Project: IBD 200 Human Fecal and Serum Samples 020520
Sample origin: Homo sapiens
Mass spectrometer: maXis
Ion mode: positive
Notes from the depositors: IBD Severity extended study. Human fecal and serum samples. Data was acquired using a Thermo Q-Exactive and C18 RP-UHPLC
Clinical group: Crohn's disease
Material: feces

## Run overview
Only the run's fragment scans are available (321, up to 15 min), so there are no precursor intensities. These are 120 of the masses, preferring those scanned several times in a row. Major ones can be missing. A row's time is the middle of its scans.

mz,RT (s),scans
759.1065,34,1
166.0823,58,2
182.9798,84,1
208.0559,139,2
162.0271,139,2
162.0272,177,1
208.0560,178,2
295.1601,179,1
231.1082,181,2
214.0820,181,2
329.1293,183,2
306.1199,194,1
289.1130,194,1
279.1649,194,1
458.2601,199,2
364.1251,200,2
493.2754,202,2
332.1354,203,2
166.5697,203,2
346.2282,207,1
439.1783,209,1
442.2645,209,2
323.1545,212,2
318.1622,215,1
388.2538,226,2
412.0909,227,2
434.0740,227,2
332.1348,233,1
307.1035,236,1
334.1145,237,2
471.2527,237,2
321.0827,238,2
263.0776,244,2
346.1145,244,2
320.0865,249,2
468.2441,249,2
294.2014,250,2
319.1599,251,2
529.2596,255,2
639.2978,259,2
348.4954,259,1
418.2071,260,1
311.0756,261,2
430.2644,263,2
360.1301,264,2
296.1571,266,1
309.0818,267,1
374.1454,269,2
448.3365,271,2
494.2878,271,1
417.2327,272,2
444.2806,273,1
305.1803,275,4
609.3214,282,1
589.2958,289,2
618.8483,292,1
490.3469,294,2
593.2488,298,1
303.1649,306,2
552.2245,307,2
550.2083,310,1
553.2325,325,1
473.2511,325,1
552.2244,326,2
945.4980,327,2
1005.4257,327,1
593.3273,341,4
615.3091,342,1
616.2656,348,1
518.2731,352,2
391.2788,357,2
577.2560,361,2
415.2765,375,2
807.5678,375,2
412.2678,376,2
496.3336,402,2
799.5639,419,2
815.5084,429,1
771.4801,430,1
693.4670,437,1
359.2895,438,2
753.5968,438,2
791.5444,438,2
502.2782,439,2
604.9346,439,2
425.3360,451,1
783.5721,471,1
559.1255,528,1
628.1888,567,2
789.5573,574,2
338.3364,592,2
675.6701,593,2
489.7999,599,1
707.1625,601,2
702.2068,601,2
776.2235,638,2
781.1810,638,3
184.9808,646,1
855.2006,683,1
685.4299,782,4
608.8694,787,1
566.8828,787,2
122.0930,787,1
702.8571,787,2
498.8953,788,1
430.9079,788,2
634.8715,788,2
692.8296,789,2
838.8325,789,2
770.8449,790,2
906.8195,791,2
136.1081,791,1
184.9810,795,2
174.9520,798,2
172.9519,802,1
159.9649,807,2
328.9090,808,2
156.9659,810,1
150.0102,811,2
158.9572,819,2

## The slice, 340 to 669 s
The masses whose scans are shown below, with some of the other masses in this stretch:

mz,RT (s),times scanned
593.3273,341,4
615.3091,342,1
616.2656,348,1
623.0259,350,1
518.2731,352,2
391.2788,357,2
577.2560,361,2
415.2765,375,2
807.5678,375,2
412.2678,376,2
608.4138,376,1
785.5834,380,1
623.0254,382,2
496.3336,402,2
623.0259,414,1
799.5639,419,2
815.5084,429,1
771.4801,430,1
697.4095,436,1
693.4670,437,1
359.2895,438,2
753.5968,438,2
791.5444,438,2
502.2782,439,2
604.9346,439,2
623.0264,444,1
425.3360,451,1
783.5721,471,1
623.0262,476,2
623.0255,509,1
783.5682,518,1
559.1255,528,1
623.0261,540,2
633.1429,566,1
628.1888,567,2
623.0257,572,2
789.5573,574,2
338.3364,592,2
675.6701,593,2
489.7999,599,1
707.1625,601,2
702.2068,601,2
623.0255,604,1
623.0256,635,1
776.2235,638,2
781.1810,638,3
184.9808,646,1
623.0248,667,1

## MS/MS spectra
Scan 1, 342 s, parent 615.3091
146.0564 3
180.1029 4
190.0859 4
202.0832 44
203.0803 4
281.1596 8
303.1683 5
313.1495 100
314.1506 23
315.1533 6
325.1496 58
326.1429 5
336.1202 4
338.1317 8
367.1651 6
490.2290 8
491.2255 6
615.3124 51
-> [M+Na]+ of C33H44N4O6, probably Urobilinogen, CCC1=C(C)C(Cc2[nH]c(Cc3[nH]c(CC4NC(=O)C(C)=C4CC)c(C)c3CCC(=O)O)c(CCC(=O)O)c2C)NC1=O. Confidence 0.72.
Possible structures for C33H44N4O6 [M+Na]+ (probability):
  Urobilinogen, CCC1=C(C)C(Cc2[nH]c(Cc3[nH]c(CC4NC(=O)C(C)=C4CC)c(C)c3CCC(=O)O)c(CCC(=O)O)c2C)NC1=O, p=0.72
  CCC1=C(C)C(Cc2[nH]c(Cc3[nH]c(CC4NC(=O)C(CC)=C4C)c(C)c3CCC(=O)O)c(CCC(=O)O)c2C)NC1=O, p=0.08
  something else, p=0.20

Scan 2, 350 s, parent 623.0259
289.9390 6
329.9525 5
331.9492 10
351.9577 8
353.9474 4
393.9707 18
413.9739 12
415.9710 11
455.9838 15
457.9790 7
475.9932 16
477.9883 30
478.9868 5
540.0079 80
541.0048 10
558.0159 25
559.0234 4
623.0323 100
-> Likely inorganic or metal-containing ion. Confidence 0.80.

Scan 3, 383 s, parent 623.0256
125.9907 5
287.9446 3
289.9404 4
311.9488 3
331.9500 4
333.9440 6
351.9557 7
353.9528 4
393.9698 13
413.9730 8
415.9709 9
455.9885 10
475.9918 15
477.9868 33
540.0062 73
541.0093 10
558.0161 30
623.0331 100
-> Likely inorganic or metal-containing ion. Confidence 0.80.

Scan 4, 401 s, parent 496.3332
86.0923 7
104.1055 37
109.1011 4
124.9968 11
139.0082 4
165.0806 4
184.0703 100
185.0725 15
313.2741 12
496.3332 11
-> Composition C24H51NO7P+; not identified further.

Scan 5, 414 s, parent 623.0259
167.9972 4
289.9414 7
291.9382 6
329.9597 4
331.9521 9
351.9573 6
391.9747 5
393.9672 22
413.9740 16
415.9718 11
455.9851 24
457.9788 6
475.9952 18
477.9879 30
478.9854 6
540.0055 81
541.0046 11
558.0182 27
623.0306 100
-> Likely inorganic or metal-containing ion. Confidence 0.80.

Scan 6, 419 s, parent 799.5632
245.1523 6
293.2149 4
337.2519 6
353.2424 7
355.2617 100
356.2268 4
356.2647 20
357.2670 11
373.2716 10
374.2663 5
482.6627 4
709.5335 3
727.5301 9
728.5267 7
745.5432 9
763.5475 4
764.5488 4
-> [M+H]+ of C48H78O9; a weak lead is CC(CCC(=O)OC1CCC2(C)C(C1)CC(O)C1C2CC(O)C2(C)C(C(C)CCC(=O)O)CCC12)C1CCC2C3C(O)CC4CC(O)CCC4(C)C3CC(O)C12C or something close to it. Confidence 0.51.
Peaks:
  763.5475 = C48H75O7+
  745.5432 = C48H73O6+
  727.5301 = C48H71O5+
  373.2716 = C24H37O3+
  355.2617 = C24H35O2+
  337.2519 = C24H33O+
  245.1523 = C16H21O2+
Possible structures for C48H78O9 [M+H]+ (probability):
  CC(CCC(=O)OC1CCC2(C)C(C1)CC(O)C1C2CC(O)C2(C)C(C(C)CCC(=O)O)CCC12)C1CCC2C3C(O)CC4CC(O)CCC4(C)C3CC(O)C12C, p=0.25
  CC(CCC(=O)OC(=O)CCC(C)C1CCC2C3C(O)CC4CC(O)CCC4(C)C3CC(O)C12C)C1CCC2C3C(O)CC4CC(O)CCC4(C)C3CC(O)C12C, p=0.25
  something else, p=0.50

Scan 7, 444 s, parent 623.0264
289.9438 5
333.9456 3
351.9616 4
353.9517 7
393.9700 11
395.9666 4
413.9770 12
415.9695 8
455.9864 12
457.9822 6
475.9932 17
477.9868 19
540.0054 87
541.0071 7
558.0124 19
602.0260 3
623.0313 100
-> Likely inorganic or metal-containing ion. Confidence 0.80.

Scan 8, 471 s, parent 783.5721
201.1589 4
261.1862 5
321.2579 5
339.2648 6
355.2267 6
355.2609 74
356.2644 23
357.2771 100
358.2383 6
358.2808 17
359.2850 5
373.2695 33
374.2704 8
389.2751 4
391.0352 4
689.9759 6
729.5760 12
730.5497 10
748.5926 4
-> Ion formula probably C48H79O8+. This scan alone may not settle the call. Confidence 0.71.
Peaks:
  373.2695 = C24H37O3+
  357.2771 = C24H37O2+
  355.2609 = C24H35O2+
  355.2267 = C23H31O3+
  339.2648 = C24H35O+
  321.2579 = C24H33+
  261.1862 = C17H25O2+
Possible structures for C48H78O8 [M+H]+ (probability):
  CC(CCC(=O)O)C1CCC2C3C(O)CC4CC(OC(=O)CCC(C)C5CCC6C7C(O)CC8CC(O)CCC8(C)C7CC(O)C56C)CCC4(C)C3CCC12C, p=0.27
  CC(CCC(=O)OC1CCC2(C)C(C1)CC(O)C1C2CC(O)C2(C)C(C(C)CCC(=O)O)CCC12)C1CCC2C3CCC4CC(O)CCC4(C)C3CC(O)C12C, p=0.07
  CC(CCC(=O)OC1CCC2(C)C(C1)CC(O)C1C2CC(O)C2(C)C(C(C)CCC(=O)O)CCC12)C1CCC2C3C(O)CC4CC(O)CCC4(C)C3CCC12C, p=0.04
  something else, p=0.62

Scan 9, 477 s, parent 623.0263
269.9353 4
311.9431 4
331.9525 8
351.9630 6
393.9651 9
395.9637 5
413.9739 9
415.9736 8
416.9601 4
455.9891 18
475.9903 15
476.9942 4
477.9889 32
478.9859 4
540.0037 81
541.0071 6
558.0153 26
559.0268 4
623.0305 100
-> Likely inorganic or metal-containing ion. Confidence 0.80.

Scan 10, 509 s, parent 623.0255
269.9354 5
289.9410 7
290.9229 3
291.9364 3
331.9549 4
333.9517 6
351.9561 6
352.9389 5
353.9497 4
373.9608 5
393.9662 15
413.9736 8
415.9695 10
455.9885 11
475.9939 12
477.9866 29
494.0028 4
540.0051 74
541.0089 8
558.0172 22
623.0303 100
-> Likely inorganic or metal-containing ion. Confidence 0.80.

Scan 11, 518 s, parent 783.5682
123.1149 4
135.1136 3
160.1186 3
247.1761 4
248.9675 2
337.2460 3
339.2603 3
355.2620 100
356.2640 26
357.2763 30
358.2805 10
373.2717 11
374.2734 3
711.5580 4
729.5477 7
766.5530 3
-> [M+H]+ of C48H78O8; a weak lead is CC(CCC(=O)O)C1CCC2C3C(O)CC4CC(OC(=O)CCC(C)C5CCC6C7C(O)CC8CC(O)CCC8(C)C7CC(O)C56C)CCC4(C)C3CCC12C or something close to it. Confidence 0.51.
Peaks:
  729.5477 = C48H73O5+
  711.5580 = C45H75O6+
  373.2717 = C24H37O3+
  357.2763 = C24H37O2+
  355.2620 = C24H35O2+
Possible structures for C48H78O8 [M+H]+ (probability):
  CC(CCC(=O)O)C1CCC2C3C(O)CC4CC(OC(=O)CCC(C)C5CCC6C7C(O)CC8CC(O)CCC8(C)C7CC(O)C56C)CCC4(C)C3CCC12C, p=0.35
  CC(CCC(=O)OC1CCC2(C)C(C1)CC(O)C1C2CC(O)C2(C)C(C(C)CCC(=O)O)CCC12)C1CCC2C3CCC4CC(O)CCC4(C)C3CC(O)C12C, p=0.12
  CC(CCC(=O)OC1CCC2(C)C(C1)CC(O)C1C2CC(O)C2(C)C(C(C)CCC(=O)O)CCC12)C1CCC2C3C(O)CC4CC(O)CCC4(C)C3CCC12C, p=0.07
  something else, p=0.46

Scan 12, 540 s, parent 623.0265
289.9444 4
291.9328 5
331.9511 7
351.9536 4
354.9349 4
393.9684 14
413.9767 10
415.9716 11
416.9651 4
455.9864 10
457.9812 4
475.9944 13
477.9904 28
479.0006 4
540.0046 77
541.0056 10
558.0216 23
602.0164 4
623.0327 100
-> Likely inorganic or metal-containing ion. Confidence 0.80.

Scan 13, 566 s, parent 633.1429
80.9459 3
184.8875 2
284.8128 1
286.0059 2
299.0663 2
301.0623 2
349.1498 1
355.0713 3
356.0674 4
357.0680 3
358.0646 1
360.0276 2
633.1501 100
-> Ion formula probably C27H30NaO16+. Confidence 0.71.
Peaks:
  357.0680 = C11H17O13+
  299.0663 = C18H12NaO3+
Possible structures for C27H30O16 [M+Na]+ (probability):
  RUTIN, CC1OC(OCC2OC(Oc3c(-c4ccc(O)c(O)c4)oc4cc(O)cc(O)c4c3=O)C(O)C(O)C2O)C(O)C(O)C1O, p=0.14
  something else, p=0.86

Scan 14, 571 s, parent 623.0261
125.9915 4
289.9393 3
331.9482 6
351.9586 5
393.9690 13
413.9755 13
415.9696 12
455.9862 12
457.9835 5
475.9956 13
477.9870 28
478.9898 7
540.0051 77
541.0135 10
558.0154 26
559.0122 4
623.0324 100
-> Likely inorganic or metal-containing ion. Confidence 0.80.

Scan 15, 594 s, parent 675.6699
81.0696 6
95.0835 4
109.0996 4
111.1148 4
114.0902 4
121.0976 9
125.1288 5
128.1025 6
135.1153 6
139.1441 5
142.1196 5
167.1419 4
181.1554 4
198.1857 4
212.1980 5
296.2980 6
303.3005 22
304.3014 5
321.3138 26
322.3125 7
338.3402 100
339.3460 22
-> Ion formula probably C44H87N2O2+. This scan alone may not settle the call. Confidence 0.82.
Peaks:
  338.3402 = C22H44NO+
  322.3125 = C21H40NO+
  321.3138 = C22H41O+
  303.3005 = C17H39N2O2+
  296.2980 = C19H38NO+
  167.1419 = C11H19O+
  135.1153 = C10H15+
  121.0976 = C4H13N2O2+
  114.0902 = C6H12NO+
  109.0996 = C8H13+
  81.0696 = C6H9+

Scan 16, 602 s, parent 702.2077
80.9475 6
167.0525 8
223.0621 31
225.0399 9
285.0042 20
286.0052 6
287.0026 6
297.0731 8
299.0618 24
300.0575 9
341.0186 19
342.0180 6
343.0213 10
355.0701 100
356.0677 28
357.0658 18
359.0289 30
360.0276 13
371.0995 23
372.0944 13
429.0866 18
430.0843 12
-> Likely siloxane background ion. Confidence 0.95.

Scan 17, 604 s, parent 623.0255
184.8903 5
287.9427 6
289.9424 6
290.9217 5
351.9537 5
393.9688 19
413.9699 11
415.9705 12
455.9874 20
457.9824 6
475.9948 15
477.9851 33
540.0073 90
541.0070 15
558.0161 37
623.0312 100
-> Likely inorganic or metal-containing ion. Confidence 0.80.

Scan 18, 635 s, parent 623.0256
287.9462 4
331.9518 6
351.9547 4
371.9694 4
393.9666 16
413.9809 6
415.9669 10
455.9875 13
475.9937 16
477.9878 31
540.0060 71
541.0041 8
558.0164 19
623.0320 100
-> Likely inorganic or metal-containing ion. Confidence 0.80.

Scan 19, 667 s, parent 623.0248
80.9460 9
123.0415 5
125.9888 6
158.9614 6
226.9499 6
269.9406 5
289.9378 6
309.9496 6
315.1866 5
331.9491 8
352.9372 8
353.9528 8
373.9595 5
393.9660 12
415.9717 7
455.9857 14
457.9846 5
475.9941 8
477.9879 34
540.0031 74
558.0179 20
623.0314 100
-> Likely inorganic or metal-containing ion. Confidence 0.80.

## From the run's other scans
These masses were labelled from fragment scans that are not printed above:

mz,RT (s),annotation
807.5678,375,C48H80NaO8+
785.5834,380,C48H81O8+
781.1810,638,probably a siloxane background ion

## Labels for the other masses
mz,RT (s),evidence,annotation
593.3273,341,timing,probably [M+H]+ of the molecule that gives 615.3091 (likely Urobilinogen)
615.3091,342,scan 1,"likely Urobilinogen, C33H44N4O6 [M+Na]+"
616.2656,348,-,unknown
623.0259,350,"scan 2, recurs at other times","probably an inorganic or metal-containing ion (perhaps background, or a peak's tail)"
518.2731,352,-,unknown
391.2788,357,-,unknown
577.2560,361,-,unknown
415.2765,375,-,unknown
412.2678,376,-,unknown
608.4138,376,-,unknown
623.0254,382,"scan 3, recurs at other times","probably an inorganic or metal-containing ion (perhaps background, or a peak's tail)"
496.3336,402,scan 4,probably C24H51NO7P+
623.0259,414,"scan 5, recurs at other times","probably an inorganic or metal-containing ion (perhaps background, or a peak's tail)"
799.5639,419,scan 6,"tentatively CC(CCC(=O)OC1CCC2(C)C(C1)CC(O)C1C2CC(O)C2(C)C(C(C)CCC(=O)O)CCC12)C1CCC2C3C(O)CC4CC(O)CCC4(C)C3CC(O)C12C or an isomer, C48H78O9 [M+H]+"
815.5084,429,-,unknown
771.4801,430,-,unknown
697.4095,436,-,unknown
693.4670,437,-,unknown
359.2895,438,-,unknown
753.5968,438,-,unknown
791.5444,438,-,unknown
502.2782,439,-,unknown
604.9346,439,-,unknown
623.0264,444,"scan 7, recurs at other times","probably an inorganic or metal-containing ion (perhaps background, or a peak's tail)"
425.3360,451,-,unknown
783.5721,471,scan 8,tentatively C48H79O8+
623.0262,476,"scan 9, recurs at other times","probably an inorganic or metal-containing ion (perhaps background, or a peak's tail)"
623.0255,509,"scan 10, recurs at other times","probably an inorganic or metal-containing ion (perhaps background, or a peak's tail)"
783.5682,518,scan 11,"tentatively CC(CCC(=O)O)C1CCC2C3C(O)CC4CC(OC(=O)CCC(C)C5CCC6C7C(O)CC8CC(O)CCC8(C)C7CC(O)C56C)CCC4(C)C3CCC12C or an isomer, C48H78O8 [M+H]+"
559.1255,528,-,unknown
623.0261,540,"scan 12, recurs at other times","probably an inorganic or metal-containing ion (perhaps background, or a peak's tail)"
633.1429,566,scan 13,tentatively C27H30NaO16+
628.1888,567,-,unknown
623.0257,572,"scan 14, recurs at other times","probably an inorganic or metal-containing ion (perhaps background, or a peak's tail)"
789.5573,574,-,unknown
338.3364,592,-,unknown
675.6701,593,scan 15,tentatively C44H87N2O2+
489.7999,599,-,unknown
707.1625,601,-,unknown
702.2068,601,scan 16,probably a siloxane background ion
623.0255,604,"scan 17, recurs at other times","probably an inorganic or metal-containing ion (perhaps background, or a peak's tail)"
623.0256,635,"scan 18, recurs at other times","probably an inorganic or metal-containing ion (perhaps background, or a peak's tail)"
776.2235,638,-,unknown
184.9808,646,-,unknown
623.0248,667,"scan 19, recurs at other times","probably an inorganic or metal-containing ion (perhaps background, or a peak's tail)"

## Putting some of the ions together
- At 342 s, 2 masses probably come from one molecule, likely Urobilinogen (C33H44N4O6): 615.3091 [M+Na]+ and 593.3273 [M+H]+.